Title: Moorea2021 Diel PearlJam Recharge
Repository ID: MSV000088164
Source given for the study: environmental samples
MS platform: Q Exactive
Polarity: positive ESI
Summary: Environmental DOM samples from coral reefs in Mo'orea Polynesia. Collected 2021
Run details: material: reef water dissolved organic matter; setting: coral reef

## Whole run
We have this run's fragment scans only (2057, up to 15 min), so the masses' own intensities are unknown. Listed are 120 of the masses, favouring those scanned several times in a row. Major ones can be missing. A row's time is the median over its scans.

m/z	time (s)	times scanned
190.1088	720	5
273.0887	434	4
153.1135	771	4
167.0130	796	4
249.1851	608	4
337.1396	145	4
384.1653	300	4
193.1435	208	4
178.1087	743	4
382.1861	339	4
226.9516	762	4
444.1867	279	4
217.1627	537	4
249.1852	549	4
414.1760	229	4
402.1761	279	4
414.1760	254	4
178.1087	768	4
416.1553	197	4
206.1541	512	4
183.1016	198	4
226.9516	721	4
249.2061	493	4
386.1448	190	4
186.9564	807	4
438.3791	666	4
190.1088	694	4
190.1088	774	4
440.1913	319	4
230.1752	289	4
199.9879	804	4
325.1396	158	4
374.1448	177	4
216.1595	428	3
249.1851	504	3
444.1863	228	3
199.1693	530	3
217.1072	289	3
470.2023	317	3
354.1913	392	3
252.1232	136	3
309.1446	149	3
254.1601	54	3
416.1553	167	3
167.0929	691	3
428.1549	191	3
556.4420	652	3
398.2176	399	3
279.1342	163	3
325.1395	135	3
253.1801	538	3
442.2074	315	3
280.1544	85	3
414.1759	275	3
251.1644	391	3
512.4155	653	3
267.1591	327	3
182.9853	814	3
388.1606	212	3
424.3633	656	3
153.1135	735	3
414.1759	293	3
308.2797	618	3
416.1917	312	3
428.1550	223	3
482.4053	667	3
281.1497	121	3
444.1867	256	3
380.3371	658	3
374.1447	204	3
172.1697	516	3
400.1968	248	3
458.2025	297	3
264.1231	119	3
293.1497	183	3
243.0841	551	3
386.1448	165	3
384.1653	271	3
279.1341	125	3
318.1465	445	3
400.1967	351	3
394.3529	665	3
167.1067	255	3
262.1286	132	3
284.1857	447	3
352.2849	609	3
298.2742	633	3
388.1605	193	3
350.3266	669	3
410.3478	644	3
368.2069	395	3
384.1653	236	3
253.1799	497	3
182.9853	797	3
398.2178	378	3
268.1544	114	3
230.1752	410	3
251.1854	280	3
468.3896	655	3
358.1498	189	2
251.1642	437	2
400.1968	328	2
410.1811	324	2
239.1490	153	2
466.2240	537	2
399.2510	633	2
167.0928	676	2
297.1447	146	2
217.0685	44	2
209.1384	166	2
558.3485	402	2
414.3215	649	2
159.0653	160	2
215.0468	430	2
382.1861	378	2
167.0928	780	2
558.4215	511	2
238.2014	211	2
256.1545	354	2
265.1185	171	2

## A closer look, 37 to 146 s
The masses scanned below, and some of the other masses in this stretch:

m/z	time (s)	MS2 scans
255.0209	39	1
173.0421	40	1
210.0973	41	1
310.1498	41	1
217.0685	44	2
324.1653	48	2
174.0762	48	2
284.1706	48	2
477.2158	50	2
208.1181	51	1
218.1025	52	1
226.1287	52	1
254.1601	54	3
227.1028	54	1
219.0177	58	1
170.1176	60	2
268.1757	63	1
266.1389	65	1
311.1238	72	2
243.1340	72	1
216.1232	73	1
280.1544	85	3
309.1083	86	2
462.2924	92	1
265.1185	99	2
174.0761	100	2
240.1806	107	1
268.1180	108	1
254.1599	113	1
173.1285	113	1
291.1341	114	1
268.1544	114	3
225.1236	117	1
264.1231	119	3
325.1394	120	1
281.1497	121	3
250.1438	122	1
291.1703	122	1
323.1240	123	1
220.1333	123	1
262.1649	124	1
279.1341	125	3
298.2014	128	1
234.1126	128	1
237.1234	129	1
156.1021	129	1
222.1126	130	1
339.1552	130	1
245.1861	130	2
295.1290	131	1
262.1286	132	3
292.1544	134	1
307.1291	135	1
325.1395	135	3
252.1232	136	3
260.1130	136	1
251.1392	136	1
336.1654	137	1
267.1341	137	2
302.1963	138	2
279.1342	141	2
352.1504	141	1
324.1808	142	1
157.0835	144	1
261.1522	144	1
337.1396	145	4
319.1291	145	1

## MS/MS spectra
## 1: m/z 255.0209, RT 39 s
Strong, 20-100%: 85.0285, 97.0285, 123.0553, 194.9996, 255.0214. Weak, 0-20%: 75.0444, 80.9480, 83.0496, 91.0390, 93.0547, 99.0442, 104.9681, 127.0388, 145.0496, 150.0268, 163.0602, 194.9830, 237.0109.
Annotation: Ranked ion formulas (unconfirmed): C15H8ClO2+ 0.45. Losses from the precursor: H2O to 237.0109, C2H4O2 to 194.9996. Low-mass fragments fit 91.0390 C3H7O3+, 75.0444 C3H7O2+.

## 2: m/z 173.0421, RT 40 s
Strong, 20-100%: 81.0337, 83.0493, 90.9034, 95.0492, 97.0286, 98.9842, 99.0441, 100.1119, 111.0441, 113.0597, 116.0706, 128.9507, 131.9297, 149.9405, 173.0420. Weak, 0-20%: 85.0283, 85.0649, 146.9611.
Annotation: Unknown.

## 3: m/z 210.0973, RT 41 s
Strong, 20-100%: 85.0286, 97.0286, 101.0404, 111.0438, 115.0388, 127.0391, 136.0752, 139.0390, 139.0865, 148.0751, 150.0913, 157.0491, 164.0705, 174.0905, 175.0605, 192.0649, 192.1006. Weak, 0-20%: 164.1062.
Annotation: Ion formula probably C7H16NO6+.

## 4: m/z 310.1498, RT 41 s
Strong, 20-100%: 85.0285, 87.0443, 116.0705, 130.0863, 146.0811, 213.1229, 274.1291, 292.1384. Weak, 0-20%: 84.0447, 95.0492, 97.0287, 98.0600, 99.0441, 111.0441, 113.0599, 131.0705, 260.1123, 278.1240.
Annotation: Ion C12H24NO8+, likely [M+H]+ of C12H23NO8; structure open. (p = 0.87).
Peak formulas, by exact mass:
- 84.0447 C4H6NO+
- 85.0285 C4H5O2+
- 87.0443 C4H7O2+
- 95.0492 C6H7O+
- 97.0287 C5H5O2+
- 98.0600 C5H8NO+
- 99.0441 C5H7O2+
- 111.0441 C6H7O2+
- 113.0599 C6H9O2+
- 116.0705 C5H10NO2+
- 130.0863 C6H12NO2+
- 131.0705 C6H11O3+
- 146.0811 C6H12NO3+
- 260.1123 C11H18NO6+
- 274.1291 C12H20NO6+ loss of 2 H2O
- 278.1240 C11H20NO7+ loss of CH4O
- 292.1384 C12H22NO7+ loss of H2O

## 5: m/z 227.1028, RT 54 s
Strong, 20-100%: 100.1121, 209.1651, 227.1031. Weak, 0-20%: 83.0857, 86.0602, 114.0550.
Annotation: Low-mass fragments fit 100.1121 C6H14N+, 86.0602 C4H8NO+.

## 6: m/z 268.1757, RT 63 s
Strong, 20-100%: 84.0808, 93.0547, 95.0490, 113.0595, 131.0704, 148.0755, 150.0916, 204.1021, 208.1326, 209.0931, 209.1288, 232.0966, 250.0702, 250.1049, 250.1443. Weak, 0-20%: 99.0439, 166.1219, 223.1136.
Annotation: Low-mass fragments fit 93.0547 C3H9O3+.

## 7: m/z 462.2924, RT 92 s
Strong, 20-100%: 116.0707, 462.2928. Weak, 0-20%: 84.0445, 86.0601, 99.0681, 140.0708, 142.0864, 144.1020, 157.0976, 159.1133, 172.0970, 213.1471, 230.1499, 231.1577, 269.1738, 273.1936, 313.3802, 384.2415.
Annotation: Ranked ion formulas (unconfirmed): C20H40N5O7+ 0.13. Low-mass fragments fit 172.0970 C8H14NO3+, 159.1133 C7H15N2O2+, 157.0976 C7H13N2O2+, 144.1020 C7H14NO2+, 142.0864 C7H12NO2+, 116.0707 C5H10NO2+, 86.0601 C4H8NO+, 84.0445 C4H6NO+.

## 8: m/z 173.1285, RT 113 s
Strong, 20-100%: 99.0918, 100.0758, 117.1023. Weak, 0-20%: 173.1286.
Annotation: [M+H]+ of C8H16N2O2; best candidate, uncertain: N-[2-(propanoylamino)ethyl]propanamide, CCC(=O)NCCNC(=O)CC. (p = 0.53).
Peak formulas, by exact mass:
- 99.0918 C5H11N2+ loss of C3H6O2
- 100.0758 C5H10NO+ loss of C3H7NO
- 117.1023 C5H13N2O+ loss of C3H4O
- 173.1286 precursor
Chance of each structure for C8H16N2O2 [M+H]+:
- N-[2-(propanoylamino)ethyl]propanamide, CCC(=O)NCCNC(=O)CC: 0.53
- other: 0.47

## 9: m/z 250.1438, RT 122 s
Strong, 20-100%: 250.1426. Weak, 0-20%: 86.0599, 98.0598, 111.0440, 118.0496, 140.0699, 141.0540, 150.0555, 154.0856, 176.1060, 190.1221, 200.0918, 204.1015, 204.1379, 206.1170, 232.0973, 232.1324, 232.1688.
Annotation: Ion formula C14H20NO3+; adduct and structure open. (p = 1.00).
Peak formulas, by exact mass:
- 86.0599 C4H8NO+
- 98.0598 C5H8NO+
- 111.0440 C6H7O2+
- 118.0496 C4H8NO3+
- 140.0699 C7H10NO2+
- 141.0540 C7H9O3+
- 150.0555 C8H8NO2+
- 154.0856 C8H12NO2+ loss of C6H8O
- 190.1221 C12H16NO+ loss of C2H4O2
- 204.1015 C12H14NO2+ loss of C2H6O
- 204.1379 C13H18NO+ loss of CH2O2
- 206.1170 C12H16NO2+ loss of C2H4O
- 250.1426 precursor

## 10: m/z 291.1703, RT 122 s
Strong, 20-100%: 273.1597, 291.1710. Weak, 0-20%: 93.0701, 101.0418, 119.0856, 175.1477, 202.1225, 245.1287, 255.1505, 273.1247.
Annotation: Tentatively Procaterol, CCC(NC(C)C)C(O)c1ccc(O)c2nc(O)ccc12 or a related isomer (C16H22N2O3, [M+H]+). (p = 0.62).
Peak formulas, by exact mass:
- 273.1597 C16H21N2O2+ loss of H2O
- 291.1710 precursor
Chance of each structure for C16H22N2O3 [M+H]+:
- Procaterol, CCC(NC(C)C)C(O)c1ccc(O)c2nc(O)ccc12: 0.38
- CC1CC23NC4CCN2C(=O)CCC32C(CC(=O)C42)C1O (in silico): 0.03
- other: 0.59

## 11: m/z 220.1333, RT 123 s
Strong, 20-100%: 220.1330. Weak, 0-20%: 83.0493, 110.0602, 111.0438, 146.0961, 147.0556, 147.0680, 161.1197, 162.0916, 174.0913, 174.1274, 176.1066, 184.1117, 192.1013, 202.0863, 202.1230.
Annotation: Ion formula C13H18NO2+; adduct and structure open.

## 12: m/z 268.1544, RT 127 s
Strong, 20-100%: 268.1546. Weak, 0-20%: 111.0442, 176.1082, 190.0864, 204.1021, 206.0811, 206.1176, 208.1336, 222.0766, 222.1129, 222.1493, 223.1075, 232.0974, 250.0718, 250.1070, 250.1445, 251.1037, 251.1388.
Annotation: Ion formula C14H22NO4+; adduct and structure open.

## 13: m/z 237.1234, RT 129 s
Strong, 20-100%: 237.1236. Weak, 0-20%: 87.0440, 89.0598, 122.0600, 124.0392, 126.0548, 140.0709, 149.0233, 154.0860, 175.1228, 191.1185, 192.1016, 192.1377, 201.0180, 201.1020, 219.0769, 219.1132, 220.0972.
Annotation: Ion formula C12H17N2O3+; adduct and structure open. (p = 0.99).
Peak formulas, by exact mass:
- 87.0440 C4H7O2+
- 122.0600 C7H8NO+
- 124.0392 C6H6NO2+
- 126.0548 C6H8NO2+
- 140.0709 C7H10NO2+ loss of C5H7NO
- 149.0233 C8H5O3+ loss of C4H12N2
- 154.0860 C8H12NO2+ loss of C4H5NO
- 175.1228 C11H15N2+ loss of CH2O3
- 191.1185 C11H15N2O+ loss of CH2O2
- 192.1016 C11H14NO2+ loss of CH3NO
- 201.1020 C12H13N2O+ loss of 2 H2O
- 219.1132 C12H15N2O2+ loss of H2O
- 220.0972 C12H14NO3+ loss of NH3
- 237.1236 precursor

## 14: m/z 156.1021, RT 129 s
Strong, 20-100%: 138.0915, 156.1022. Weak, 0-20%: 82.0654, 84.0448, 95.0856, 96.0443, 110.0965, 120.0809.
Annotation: Ion C8H14NO2+, likely [M+H]+ of C8H13NO2; structure open. (p = 0.84).
Peak formulas, by exact mass:
- 82.0654 C5H8N+ loss of C3H6O2
- 95.0856 C7H11+ loss of CH3NO2
- 110.0965 C7H12N+ loss of CH2O2
- 120.0809 C8H10N+ loss of 2 H2O
- 138.0915 C8H12NO+ loss of H2O
- 156.1022 precursor

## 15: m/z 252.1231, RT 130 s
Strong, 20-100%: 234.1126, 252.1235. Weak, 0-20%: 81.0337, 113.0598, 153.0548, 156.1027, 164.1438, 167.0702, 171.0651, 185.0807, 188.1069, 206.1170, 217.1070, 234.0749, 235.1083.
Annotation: Ion C13H18NO4+, likely [M+H]+ of C13H17NO4; structure open. (p = 0.92).
Peak formulas, by exact mass:
- 81.0337 C5H5O+
- 113.0598 C6H9O2+
- 153.0548 C8H9O3+ loss of C5H9NO
- 234.1126 C13H16NO3+ loss of H2O
- 252.1235 precursor

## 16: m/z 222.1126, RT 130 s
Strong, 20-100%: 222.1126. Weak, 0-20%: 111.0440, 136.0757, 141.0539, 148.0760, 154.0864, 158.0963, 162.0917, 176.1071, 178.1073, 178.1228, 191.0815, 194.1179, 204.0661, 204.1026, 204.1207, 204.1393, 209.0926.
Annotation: Ion formula C12H16NO3+; adduct and structure open. (p = 0.99).
Peak formulas, by exact mass:
- 111.0440 C6H7O2+
- 136.0757 C8H10NO+ loss of C4H6O2
- 141.0539 C7H9O3+ loss of C5H7N
- 148.0760 C9H10NO+ loss of C3H6O2
- 154.0864 C8H12NO2+ loss of C4H4O
- 158.0963 C11H12N+ loss of CH2O2 + H2O
- 162.0917 C10H12NO+ loss of C2H4O2
- 176.1071 C11H14NO+ loss of CH2O2
- 178.1228 C11H16NO+ loss of CO2
- 194.1179 C11H16NO2+ loss of CO
- 204.1026 C12H14NO2+ loss of H2O
- 222.1126 precursor

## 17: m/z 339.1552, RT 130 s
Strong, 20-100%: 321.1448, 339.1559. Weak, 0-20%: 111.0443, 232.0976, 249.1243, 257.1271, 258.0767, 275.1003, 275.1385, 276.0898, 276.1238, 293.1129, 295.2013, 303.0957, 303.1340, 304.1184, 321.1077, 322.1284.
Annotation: Ion formula probably C16H23N2O6+. (p = 0.64).
Peak formulas, by exact mass:
- 111.0443 C6H7O2+
- 232.0976 C13H14NO3+
- 249.1243 C13H17N2O3+ loss of C3H6O3
- 258.0767 C14H12NO4+
- 275.1385 C15H19N2O3+ loss of CH2O2 + H2O
- 276.1238 C15H18NO4+ loss of CH5NO2
- 293.1129 C14H17N2O5+ loss of C2H6O
- 303.1340 C16H19N2O4+ loss of 2 H2O
- 304.1184 C16H18NO5+ loss of H2O + NH3
- 321.1448 C16H21N2O5+ loss of H2O
- 322.1284 C16H20NO6+ loss of NH3
- 339.1559 precursor

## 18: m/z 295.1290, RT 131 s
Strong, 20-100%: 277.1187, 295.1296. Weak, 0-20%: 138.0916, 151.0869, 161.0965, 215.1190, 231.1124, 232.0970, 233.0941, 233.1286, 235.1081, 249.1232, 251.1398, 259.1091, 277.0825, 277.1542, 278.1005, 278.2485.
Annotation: Ion formula C14H19N2O5+; adduct and structure open. (p = 1.00).
Peak formulas, by exact mass:
- 138.0916 C8H12NO+
- 151.0869 C8H11N2O+
- 161.0965 C11H13O+
- 215.1190 C13H15N2O+ loss of CH4O4
- 231.1124 C13H15N2O2+ loss of CH2O2 + H2O
- 232.0970 C13H14NO3+ loss of CH5NO2
- 233.1286 C13H17N2O2+ loss of CH2O3
- 235.1081 C12H15N2O3+ loss of C2H4O2
- 249.1232 C13H17N2O3+ loss of CH2O2
- 251.1398 C13H19N2O3+ loss of CO2
- 277.1187 C14H17N2O4+ loss of H2O
- 295.1296 precursor

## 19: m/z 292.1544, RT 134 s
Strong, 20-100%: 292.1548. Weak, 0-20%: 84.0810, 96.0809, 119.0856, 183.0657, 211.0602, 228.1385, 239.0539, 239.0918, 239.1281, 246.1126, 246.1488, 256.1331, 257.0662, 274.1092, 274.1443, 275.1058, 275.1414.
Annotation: Ion C16H22NO4+, likely [M+H]+ of C16H21NO4; structure open. (p = 0.88).
Peak formulas, by exact mass:
- 84.0810 C5H10N+
- 96.0809 C6H10N+
- 119.0856 C9H11+
- 183.0657 C9H11O4+
- 228.1385 C15H18NO+ loss of CH2O2 + H2O
- 239.1281 C13H19O4+ loss of C3H3N
- 246.1126 C14H16NO3+ loss of C2H6O
- 246.1488 C15H20NO2+ loss of CH2O2
- 256.1331 C16H18NO2+ loss of 2 H2O
- 274.1443 C16H20NO3+ loss of H2O
- 292.1548 precursor
Chance of each structure for C16H21NO4 [M+H]+:
- O=C1CC2CC3C(=O)C4(O)N5CCCC13C4(C2)C(O)CC5: 0.10
- other: 0.90

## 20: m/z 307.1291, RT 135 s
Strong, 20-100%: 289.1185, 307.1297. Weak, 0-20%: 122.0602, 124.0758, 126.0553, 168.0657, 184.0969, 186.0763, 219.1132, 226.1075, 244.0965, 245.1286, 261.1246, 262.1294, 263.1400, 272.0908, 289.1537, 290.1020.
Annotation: Ion formula C15H19N2O5+; adduct and structure open. (p = 0.99).
Peak formulas, by exact mass:
- 122.0602 C7H8NO+
- 124.0758 C7H10NO+
- 126.0553 C6H8NO2+
- 168.0657 C8H10NO3+
- 184.0969 C9H14NO3+
- 186.0763 C8H12NO4+
- 219.1132 C12H15N2O2+ loss of C3H4O3
- 226.1075 C11H16NO4+ loss of C4H3NO
- 244.0965 C14H14NO3+ loss of CH5NO2
- 245.1286 C14H17N2O2+ loss of CH2O3
- 261.1246 C14H17N2O3+ loss of CH2O2
- 263.1400 C14H19N2O3+ loss of CO2
- 289.1185 C15H17N2O4+ loss of H2O
- 290.1020 C15H16NO5+ loss of NH3
- 307.1297 precursor

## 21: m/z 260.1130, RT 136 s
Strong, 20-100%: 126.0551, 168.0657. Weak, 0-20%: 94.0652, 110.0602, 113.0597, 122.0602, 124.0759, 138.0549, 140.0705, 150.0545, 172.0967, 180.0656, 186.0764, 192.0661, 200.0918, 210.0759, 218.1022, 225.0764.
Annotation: Ion formula C11H18NO6+; adduct and structure open. (p = 0.99).
Peak formulas, by exact mass:
- 94.0652 C6H8N+
- 110.0602 C6H8NO+
- 113.0597 C6H9O2+
- 122.0602 C7H8NO+
- 124.0759 C7H10NO+
- 126.0551 C6H8NO2+
- 138.0549 C7H8NO2+
- 140.0705 C7H10NO2+
- 168.0657 C8H10NO3+ loss of C3H8O3
- 172.0967 C8H14NO3+ loss of C3H4O3
- 180.0656 C9H10NO3+
- 186.0764 C8H12NO4+ loss of C3H6O2
- 192.0661 C10H10NO3+
- 200.0918 C9H14NO4+ loss of C2H4O2
- 210.0759 C10H12NO4+
- 218.1022 C9H16NO5+ loss of C2H2O
- 225.0764 C11H13O5+ loss of H2O + NH3

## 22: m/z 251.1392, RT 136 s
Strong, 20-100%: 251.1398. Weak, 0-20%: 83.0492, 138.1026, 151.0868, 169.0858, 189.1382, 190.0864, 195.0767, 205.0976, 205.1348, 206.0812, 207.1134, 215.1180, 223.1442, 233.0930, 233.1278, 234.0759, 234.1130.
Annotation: Ion formula C13H19N2O3+; adduct and structure open. (p = 0.95).
Peak formulas, by exact mass:
- 83.0492 C5H7O+
- 151.0868 C8H11N2O+
- 169.0858 C9H13O3+ loss of C4H6N2
- 189.1382 C12H17N2+ loss of CH2O3
- 190.0864 C11H12NO2+ loss of C2H7NO
- 195.0767 C9H11N2O3+ loss of C4H8
- 205.0976 C11H13N2O2+ loss of C2H6O
- 206.0812 C11H12NO3+ loss of C2H7N
- 207.1134 C11H15N2O2+ loss of C2H4O
- 215.1180 C13H15N2O+ loss of 2 H2O
- 223.1442 C12H19N2O2+ loss of CO
- 233.1278 C13H17N2O2+ loss of H2O
- 234.1130 C13H16NO3+ loss of NH3
- 251.1398 precursor

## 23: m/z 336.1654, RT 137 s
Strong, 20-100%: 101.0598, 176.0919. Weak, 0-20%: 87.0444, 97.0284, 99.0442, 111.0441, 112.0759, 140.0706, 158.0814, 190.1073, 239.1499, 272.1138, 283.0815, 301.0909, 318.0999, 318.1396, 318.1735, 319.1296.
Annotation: Ion formula probably C14H26NO8+. (p = 0.65).
Peak formulas, by exact mass:
- 97.0284 C5H5O2+
- 99.0442 C5H7O2+
- 101.0598 C5H9O2+
- 112.0759 C6H10NO+
- 140.0706 C7H10NO2+
- 176.0919 C7H14NO4+
- 190.1073 C8H16NO4+

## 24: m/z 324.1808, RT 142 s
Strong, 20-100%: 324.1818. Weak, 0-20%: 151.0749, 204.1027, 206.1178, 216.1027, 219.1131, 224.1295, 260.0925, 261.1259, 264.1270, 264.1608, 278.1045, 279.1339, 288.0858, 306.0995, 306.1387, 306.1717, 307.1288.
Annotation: Ion formula probably C17H26NO5+.

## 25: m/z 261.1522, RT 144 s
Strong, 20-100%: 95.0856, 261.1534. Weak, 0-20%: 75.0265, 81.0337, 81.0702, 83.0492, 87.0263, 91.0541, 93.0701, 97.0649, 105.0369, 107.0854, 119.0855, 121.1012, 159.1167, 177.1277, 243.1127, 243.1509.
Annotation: Ranked ion formulas (unconfirmed): C13H25O3S+ 0.65. Under C13H25O3S+: fragment formulas: 177.1277 C12H17O+, 159.1167 C12H15+, 121.1012 C9H13+, 119.0855 C9H11+, 107.0854 C8H11+, 105.0369 C4H9OS+, 97.0649 C6H9O+, 95.0856 C7H11+, 93.0701 C7H9+, 91.0541 C7H7+, 87.0263 C4H7S+, 83.0492 C5H7O+, 81.0702 C6H9+, 81.0337 C5H5O+, 75.0265 C3H7S+.

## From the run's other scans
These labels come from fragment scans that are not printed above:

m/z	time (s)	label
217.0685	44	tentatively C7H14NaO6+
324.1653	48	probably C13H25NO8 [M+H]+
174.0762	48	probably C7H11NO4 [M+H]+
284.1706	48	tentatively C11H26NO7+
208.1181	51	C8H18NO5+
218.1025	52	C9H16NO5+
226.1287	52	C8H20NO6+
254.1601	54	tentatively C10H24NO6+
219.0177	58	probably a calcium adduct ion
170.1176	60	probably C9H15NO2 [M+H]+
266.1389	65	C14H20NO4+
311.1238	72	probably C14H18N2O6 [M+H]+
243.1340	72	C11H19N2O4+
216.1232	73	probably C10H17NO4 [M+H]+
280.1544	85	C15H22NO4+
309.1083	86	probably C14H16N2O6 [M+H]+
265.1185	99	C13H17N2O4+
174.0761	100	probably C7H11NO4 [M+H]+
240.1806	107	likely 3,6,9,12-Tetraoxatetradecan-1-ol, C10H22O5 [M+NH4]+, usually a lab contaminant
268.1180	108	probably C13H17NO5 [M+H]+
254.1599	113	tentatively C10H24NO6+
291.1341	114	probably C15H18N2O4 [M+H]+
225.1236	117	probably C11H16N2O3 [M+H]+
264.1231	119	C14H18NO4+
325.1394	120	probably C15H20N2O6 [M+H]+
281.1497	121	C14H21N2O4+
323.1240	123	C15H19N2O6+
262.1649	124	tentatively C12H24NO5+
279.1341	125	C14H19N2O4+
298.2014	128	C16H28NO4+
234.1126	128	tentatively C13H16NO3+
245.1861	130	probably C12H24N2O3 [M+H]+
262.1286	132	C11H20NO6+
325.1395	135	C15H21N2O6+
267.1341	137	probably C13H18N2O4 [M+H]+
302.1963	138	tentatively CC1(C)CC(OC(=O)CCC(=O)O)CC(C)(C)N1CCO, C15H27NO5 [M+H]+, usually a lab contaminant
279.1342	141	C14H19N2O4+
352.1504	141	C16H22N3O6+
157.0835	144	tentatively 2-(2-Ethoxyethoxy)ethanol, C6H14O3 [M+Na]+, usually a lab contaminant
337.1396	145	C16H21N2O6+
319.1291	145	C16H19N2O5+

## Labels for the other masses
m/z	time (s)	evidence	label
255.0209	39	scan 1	unlabelled
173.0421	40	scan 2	unlabelled
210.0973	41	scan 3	tentatively C7H16NO6+
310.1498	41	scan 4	probably C12H23NO8 [M+H]+
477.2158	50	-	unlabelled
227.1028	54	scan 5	unlabelled
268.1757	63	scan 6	unlabelled
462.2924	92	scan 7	unlabelled
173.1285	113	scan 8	tentatively N-[2-(propanoylamino)ethyl]propanamide, C8H16N2O2 [M+H]+, usually a lab contaminant
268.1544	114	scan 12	probably C14H22NO4+
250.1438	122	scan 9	C14H20NO3+
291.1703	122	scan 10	tentatively Procaterol or an isomer, C16H22N2O3 [M+H]+
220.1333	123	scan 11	probably C13H18NO2+
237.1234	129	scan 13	C12H17N2O3+
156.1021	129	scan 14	probably C8H13NO2 [M+H]+
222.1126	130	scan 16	C12H16NO3+
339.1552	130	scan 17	tentatively C16H23N2O6+
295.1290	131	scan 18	C14H19N2O5+
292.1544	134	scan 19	probably C16H21NO4 [M+H]+
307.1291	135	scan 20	C15H19N2O5+
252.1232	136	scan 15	probably C13H17NO4 [M+H]+
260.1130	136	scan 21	C11H18NO6+
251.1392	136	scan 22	C13H19N2O3+
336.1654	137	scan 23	tentatively C14H26NO8+
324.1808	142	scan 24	tentatively C17H26NO5+
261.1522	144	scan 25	unlabelled